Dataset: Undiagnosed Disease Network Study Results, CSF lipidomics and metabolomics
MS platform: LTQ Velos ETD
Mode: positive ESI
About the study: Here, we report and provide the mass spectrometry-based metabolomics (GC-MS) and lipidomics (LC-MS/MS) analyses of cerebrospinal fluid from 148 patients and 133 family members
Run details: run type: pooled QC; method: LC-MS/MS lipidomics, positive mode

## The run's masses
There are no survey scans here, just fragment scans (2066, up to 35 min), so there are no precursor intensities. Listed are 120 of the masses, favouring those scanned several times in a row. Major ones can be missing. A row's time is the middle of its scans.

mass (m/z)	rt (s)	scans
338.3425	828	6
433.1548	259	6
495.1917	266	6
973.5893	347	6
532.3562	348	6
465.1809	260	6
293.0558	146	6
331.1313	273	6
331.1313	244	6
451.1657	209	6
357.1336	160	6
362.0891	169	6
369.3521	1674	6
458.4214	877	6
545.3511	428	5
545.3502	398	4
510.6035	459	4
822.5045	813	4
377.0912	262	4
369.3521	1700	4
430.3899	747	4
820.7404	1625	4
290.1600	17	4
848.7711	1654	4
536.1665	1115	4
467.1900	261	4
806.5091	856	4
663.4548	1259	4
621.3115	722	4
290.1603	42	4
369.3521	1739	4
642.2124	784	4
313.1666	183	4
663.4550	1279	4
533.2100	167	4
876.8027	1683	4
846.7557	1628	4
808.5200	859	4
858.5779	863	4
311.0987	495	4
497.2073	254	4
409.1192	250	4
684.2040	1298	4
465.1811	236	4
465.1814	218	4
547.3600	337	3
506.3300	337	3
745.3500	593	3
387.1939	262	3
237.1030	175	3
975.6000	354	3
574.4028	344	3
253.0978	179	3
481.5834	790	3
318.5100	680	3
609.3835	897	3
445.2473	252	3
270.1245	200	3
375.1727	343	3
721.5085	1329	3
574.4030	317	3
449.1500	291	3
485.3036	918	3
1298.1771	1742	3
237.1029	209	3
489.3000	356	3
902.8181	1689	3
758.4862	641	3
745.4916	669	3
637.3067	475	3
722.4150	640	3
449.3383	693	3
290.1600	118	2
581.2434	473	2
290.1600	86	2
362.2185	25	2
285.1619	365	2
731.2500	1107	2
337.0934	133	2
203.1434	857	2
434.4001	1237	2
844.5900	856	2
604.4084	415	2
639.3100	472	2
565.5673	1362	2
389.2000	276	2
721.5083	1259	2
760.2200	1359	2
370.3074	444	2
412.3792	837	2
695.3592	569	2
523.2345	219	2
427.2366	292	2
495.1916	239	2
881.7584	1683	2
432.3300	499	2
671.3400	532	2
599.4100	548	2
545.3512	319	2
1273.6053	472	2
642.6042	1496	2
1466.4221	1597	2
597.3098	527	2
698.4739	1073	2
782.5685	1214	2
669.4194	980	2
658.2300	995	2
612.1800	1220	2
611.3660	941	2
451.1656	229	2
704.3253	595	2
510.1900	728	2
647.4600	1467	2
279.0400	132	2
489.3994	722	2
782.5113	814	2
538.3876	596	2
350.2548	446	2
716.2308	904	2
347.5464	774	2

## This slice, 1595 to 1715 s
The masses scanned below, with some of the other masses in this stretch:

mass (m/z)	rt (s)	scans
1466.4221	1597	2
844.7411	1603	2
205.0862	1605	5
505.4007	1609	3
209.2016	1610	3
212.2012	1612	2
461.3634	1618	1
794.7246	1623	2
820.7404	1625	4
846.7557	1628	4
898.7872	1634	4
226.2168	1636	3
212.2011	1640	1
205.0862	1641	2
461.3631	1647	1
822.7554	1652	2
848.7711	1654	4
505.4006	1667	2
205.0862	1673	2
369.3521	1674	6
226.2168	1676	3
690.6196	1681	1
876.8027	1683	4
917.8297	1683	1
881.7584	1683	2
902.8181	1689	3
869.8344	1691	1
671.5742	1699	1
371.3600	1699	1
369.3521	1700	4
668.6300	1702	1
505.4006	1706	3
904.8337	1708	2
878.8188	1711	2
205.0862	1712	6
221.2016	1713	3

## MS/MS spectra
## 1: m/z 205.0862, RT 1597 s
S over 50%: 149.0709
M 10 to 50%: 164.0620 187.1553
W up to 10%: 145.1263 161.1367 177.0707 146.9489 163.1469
Ion formula probably C12H13O3+. This scan alone may not settle the call. Some main peaks are unassigned, so the spectrum may be mixed.

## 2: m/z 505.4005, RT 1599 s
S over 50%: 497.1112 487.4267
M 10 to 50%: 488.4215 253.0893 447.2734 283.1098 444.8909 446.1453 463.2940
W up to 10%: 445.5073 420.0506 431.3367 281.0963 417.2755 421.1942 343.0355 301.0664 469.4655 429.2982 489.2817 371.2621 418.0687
Ion formula probably C30H53N2O4+. This scan alone may not settle the call. Some main peaks are unassigned, so the spectrum may be mixed.

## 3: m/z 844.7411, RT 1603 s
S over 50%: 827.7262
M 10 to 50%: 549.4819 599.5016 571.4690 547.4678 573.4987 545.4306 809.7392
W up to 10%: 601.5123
Ion formula C53H98NO6+; adduct and structure open. This scan alone may not settle the call.

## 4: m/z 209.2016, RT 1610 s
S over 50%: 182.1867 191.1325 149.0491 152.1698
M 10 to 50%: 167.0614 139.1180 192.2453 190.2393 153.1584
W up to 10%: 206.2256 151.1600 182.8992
Ion formula C13H25N2+; adduct and structure open. This scan alone may not settle the call.

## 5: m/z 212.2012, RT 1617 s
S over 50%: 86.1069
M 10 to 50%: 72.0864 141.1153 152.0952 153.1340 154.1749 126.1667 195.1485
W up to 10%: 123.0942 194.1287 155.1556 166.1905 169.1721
Ion formula probably C13H26NO+. Some main peaks are unassigned, so the spectrum may be mixed.

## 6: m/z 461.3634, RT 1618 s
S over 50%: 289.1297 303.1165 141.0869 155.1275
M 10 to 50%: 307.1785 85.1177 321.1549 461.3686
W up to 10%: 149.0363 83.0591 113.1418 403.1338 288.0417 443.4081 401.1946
Ion formula probably C29H49O4+. This scan alone may not settle the call. Some main peaks are unassigned, so the spectrum may be mixed.

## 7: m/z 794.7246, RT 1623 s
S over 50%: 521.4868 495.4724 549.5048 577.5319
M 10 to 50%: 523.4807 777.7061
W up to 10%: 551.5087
Ion formula probably C49H96NO6+.

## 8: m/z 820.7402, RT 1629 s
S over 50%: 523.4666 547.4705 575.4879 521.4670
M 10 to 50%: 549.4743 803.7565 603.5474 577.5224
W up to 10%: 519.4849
Ion formula C51H98NO6+; adduct and structure open.

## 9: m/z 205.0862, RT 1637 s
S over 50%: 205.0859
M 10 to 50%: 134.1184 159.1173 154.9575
Ion formula probably C12H13O3+. This scan alone may not settle the call.

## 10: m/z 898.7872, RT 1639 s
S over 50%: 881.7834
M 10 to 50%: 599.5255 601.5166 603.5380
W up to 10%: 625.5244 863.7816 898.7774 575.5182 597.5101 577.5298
Ion formula probably C57H104NO6+.
Fragment ions: m/z 597.5101 C36H69O6+; m/z 599.5255 C36H71O6+; m/z 603.5380 C39H71O4+; m/z 881.7834 C57H103NO5+•

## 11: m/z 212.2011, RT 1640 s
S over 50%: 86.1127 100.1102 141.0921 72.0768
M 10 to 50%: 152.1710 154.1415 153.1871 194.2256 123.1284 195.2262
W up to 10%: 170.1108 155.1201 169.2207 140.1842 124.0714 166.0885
Ion formula C13H26NO+; adduct and structure open. This scan alone may not settle the call. Some main peaks are unassigned, so the spectrum may be mixed.

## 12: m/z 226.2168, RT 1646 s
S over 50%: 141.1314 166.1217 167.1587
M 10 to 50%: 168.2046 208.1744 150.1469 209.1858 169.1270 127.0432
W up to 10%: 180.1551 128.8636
Ion formula probably C14H28NO+. This scan alone may not settle the call. Some main peaks are unassigned, so the spectrum may be mixed.

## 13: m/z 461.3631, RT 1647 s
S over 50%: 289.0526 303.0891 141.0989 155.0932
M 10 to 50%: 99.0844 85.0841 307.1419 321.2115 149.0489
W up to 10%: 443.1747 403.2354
Ion formula probably C29H49O4+. Another ion of the same compound would help confirm this. Some main peaks are unassigned, so the spectrum may be mixed.

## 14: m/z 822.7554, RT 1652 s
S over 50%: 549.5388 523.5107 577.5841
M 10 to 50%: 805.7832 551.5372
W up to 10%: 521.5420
Ion formula probably C51H100NO6+.

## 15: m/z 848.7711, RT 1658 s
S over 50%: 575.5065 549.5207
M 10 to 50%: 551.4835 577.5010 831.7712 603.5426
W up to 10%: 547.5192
C53H102NO6+; most likely C53H98O6 as [M+NH4]+. No structure assigned.

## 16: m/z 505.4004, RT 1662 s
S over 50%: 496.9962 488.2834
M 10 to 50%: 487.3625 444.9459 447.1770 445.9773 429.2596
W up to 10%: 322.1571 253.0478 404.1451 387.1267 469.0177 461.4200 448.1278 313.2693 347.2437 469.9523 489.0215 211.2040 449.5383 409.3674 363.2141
Ion formula probably C30H53N2O4+. This scan alone may not settle the call.

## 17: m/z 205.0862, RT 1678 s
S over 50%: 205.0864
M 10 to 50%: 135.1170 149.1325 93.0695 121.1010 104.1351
Ion formula C12H13O3+; adduct and structure open. This scan alone may not settle the call.

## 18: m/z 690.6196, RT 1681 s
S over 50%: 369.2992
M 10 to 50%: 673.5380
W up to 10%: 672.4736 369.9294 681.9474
Ion formula probably C47H80NO2+. This scan alone may not settle the call.

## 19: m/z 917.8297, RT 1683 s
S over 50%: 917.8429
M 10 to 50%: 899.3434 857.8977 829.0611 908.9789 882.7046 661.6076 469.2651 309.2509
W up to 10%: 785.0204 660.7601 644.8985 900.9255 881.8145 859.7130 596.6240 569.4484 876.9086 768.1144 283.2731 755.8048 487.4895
Ion formula probably C57H109N2O6+. Another ion of the same compound would help confirm this.

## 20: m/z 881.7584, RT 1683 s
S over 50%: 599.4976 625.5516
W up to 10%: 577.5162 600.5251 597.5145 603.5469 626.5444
Ion formula C55H102NaO6+; adduct and structure open. This scan alone may not settle the call.

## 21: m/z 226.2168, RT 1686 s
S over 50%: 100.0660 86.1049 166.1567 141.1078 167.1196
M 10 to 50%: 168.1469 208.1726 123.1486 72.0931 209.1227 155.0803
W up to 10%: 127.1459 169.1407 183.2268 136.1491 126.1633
Ion formula probably C14H28NO+. This scan alone may not settle the call. Some main peaks are unassigned, so the spectrum may be mixed.

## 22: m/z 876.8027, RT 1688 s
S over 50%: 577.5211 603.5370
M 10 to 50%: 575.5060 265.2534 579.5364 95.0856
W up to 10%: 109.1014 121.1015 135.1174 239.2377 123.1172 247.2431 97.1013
[M+NH4]+ of TG 52:2, C55H102O6 (rule-based lipid annotation). Sum composition; the individual chains are not resolved.
Fragment ions: m/z 95.0856 C7H11+; m/z 97.1013 C7H13+; m/z 109.1014 C8H13+; m/z 121.1015 C9H13+; m/z 123.1172 C9H15+; m/z 135.1174 C10H15+; m/z 239.2377 C16H31O+; m/z 247.2431 C18H31+; m/z 265.2534 C18H33O+; m/z 575.5060 C37H67O4+; m/z 577.5211 C37H69O4+; m/z 579.5364 C37H71O4+; m/z 603.5370 C39H71O4+

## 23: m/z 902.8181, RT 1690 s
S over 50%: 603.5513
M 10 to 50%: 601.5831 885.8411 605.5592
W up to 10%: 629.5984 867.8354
Ion formula C57H108NO6+; adduct and structure open.

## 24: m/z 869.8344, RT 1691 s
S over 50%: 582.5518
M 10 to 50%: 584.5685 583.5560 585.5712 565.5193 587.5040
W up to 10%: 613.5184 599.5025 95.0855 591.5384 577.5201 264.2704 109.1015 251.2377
Fragments with one fitting formula: 109.1015 C8H13+, 95.0855 C7H11+.

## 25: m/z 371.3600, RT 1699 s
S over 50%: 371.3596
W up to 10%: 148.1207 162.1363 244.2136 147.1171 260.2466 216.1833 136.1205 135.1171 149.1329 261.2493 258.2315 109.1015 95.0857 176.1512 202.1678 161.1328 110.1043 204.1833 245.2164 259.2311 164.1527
Fragments with one fitting formula: 161.1328 C12H17+, 149.1329 C11H17+, 147.1171 C11H15+, 135.1171 C10H15+, 109.1015 C8H13+, 95.0857 C7H11+.

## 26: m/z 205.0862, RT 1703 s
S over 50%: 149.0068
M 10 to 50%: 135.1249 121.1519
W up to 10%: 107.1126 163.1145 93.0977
Ion formula C12H13O3+; adduct and structure open. This scan alone may not settle the call. Some main peaks are unassigned, so the spectrum may be mixed.

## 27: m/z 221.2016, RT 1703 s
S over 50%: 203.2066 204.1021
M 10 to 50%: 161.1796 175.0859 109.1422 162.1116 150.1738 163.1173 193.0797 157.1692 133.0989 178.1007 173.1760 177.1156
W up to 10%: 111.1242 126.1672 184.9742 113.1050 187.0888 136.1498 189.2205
Mass differences fit C2H4O2 to 161.1796.

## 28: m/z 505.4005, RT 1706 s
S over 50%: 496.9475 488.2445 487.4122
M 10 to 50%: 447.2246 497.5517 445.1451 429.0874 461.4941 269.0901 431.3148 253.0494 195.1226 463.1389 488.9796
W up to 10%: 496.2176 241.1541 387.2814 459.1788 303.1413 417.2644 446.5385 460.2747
Ion formula probably C30H53N2O4+. This scan alone may not settle the call. Some main peaks are unassigned, so the spectrum may be mixed.

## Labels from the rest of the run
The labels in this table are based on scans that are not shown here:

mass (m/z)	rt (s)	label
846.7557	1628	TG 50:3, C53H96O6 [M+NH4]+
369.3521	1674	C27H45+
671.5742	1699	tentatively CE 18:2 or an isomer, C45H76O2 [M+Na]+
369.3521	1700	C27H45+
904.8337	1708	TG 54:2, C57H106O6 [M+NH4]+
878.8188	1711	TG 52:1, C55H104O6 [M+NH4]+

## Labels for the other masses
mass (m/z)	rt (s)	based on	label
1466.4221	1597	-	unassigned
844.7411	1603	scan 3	probably C53H98NO6+
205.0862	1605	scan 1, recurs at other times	tentatively C12H13O3+ (the spectrum may be mixed) (perhaps background, or a peak's tail)
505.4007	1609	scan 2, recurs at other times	tentatively C30H53N2O4+ (the spectrum may be mixed) (perhaps background, or a peak's tail)
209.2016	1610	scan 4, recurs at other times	probably C13H25N2+ (perhaps background, or a peak's tail)
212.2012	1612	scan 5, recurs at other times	tentatively C13H26NO+ (the spectrum may be mixed) (perhaps background, or a peak's tail)
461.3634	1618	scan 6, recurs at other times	tentatively C29H49O4+ (the spectrum may be mixed) (perhaps background, or a peak's tail)
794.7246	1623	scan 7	tentatively C49H96NO6+
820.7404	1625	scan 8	probably C51H98NO6+
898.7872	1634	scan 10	tentatively C57H104NO6+
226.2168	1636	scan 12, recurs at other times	tentatively C14H28NO+ (the spectrum may be mixed) (perhaps background, or a peak's tail)
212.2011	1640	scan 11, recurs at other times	probably C13H26NO+ (the spectrum may be mixed) (perhaps background, or a peak's tail)
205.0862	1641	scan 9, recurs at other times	tentatively C12H13O3+ (perhaps background, or a peak's tail)
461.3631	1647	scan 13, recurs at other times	tentatively C29H49O4+ (the spectrum may be mixed) (perhaps background, or a peak's tail)
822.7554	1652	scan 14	tentatively C51H100NO6+
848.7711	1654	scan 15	probably C53H98O6 [M+NH4]+
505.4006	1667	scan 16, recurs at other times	tentatively C30H53N2O4+ (perhaps background, or a peak's tail)
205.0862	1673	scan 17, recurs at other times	probably C12H13O3+ (perhaps background, or a peak's tail)
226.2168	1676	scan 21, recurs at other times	tentatively C14H28NO+ (the spectrum may be mixed) (perhaps background, or a peak's tail)
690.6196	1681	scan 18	tentatively C47H80NO2+
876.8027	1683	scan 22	TG 52:2, C55H102O6 [M+NH4]+
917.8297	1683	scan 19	tentatively C57H109N2O6+
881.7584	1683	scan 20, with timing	probably [M+Na]+ of the molecule that gives 876.8027 (TG 52:2)
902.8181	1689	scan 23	probably C57H108NO6+
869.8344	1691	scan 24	unassigned
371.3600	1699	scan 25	unassigned
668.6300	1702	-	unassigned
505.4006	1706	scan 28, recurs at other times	tentatively C30H53N2O4+ (the spectrum may be mixed) (perhaps background, or a peak's tail)
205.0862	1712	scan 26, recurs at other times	probably C12H13O3+ (the spectrum may be mixed) (perhaps background, or a peak's tail)
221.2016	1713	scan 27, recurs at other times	unassigned (perhaps background, or a peak's tail)

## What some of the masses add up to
- At 1683 s, 2 masses probably come from one molecule, TG 52:2 (C55H102O6): 876.8027 [M+NH4]+ and 881.7584 [M+Na]+.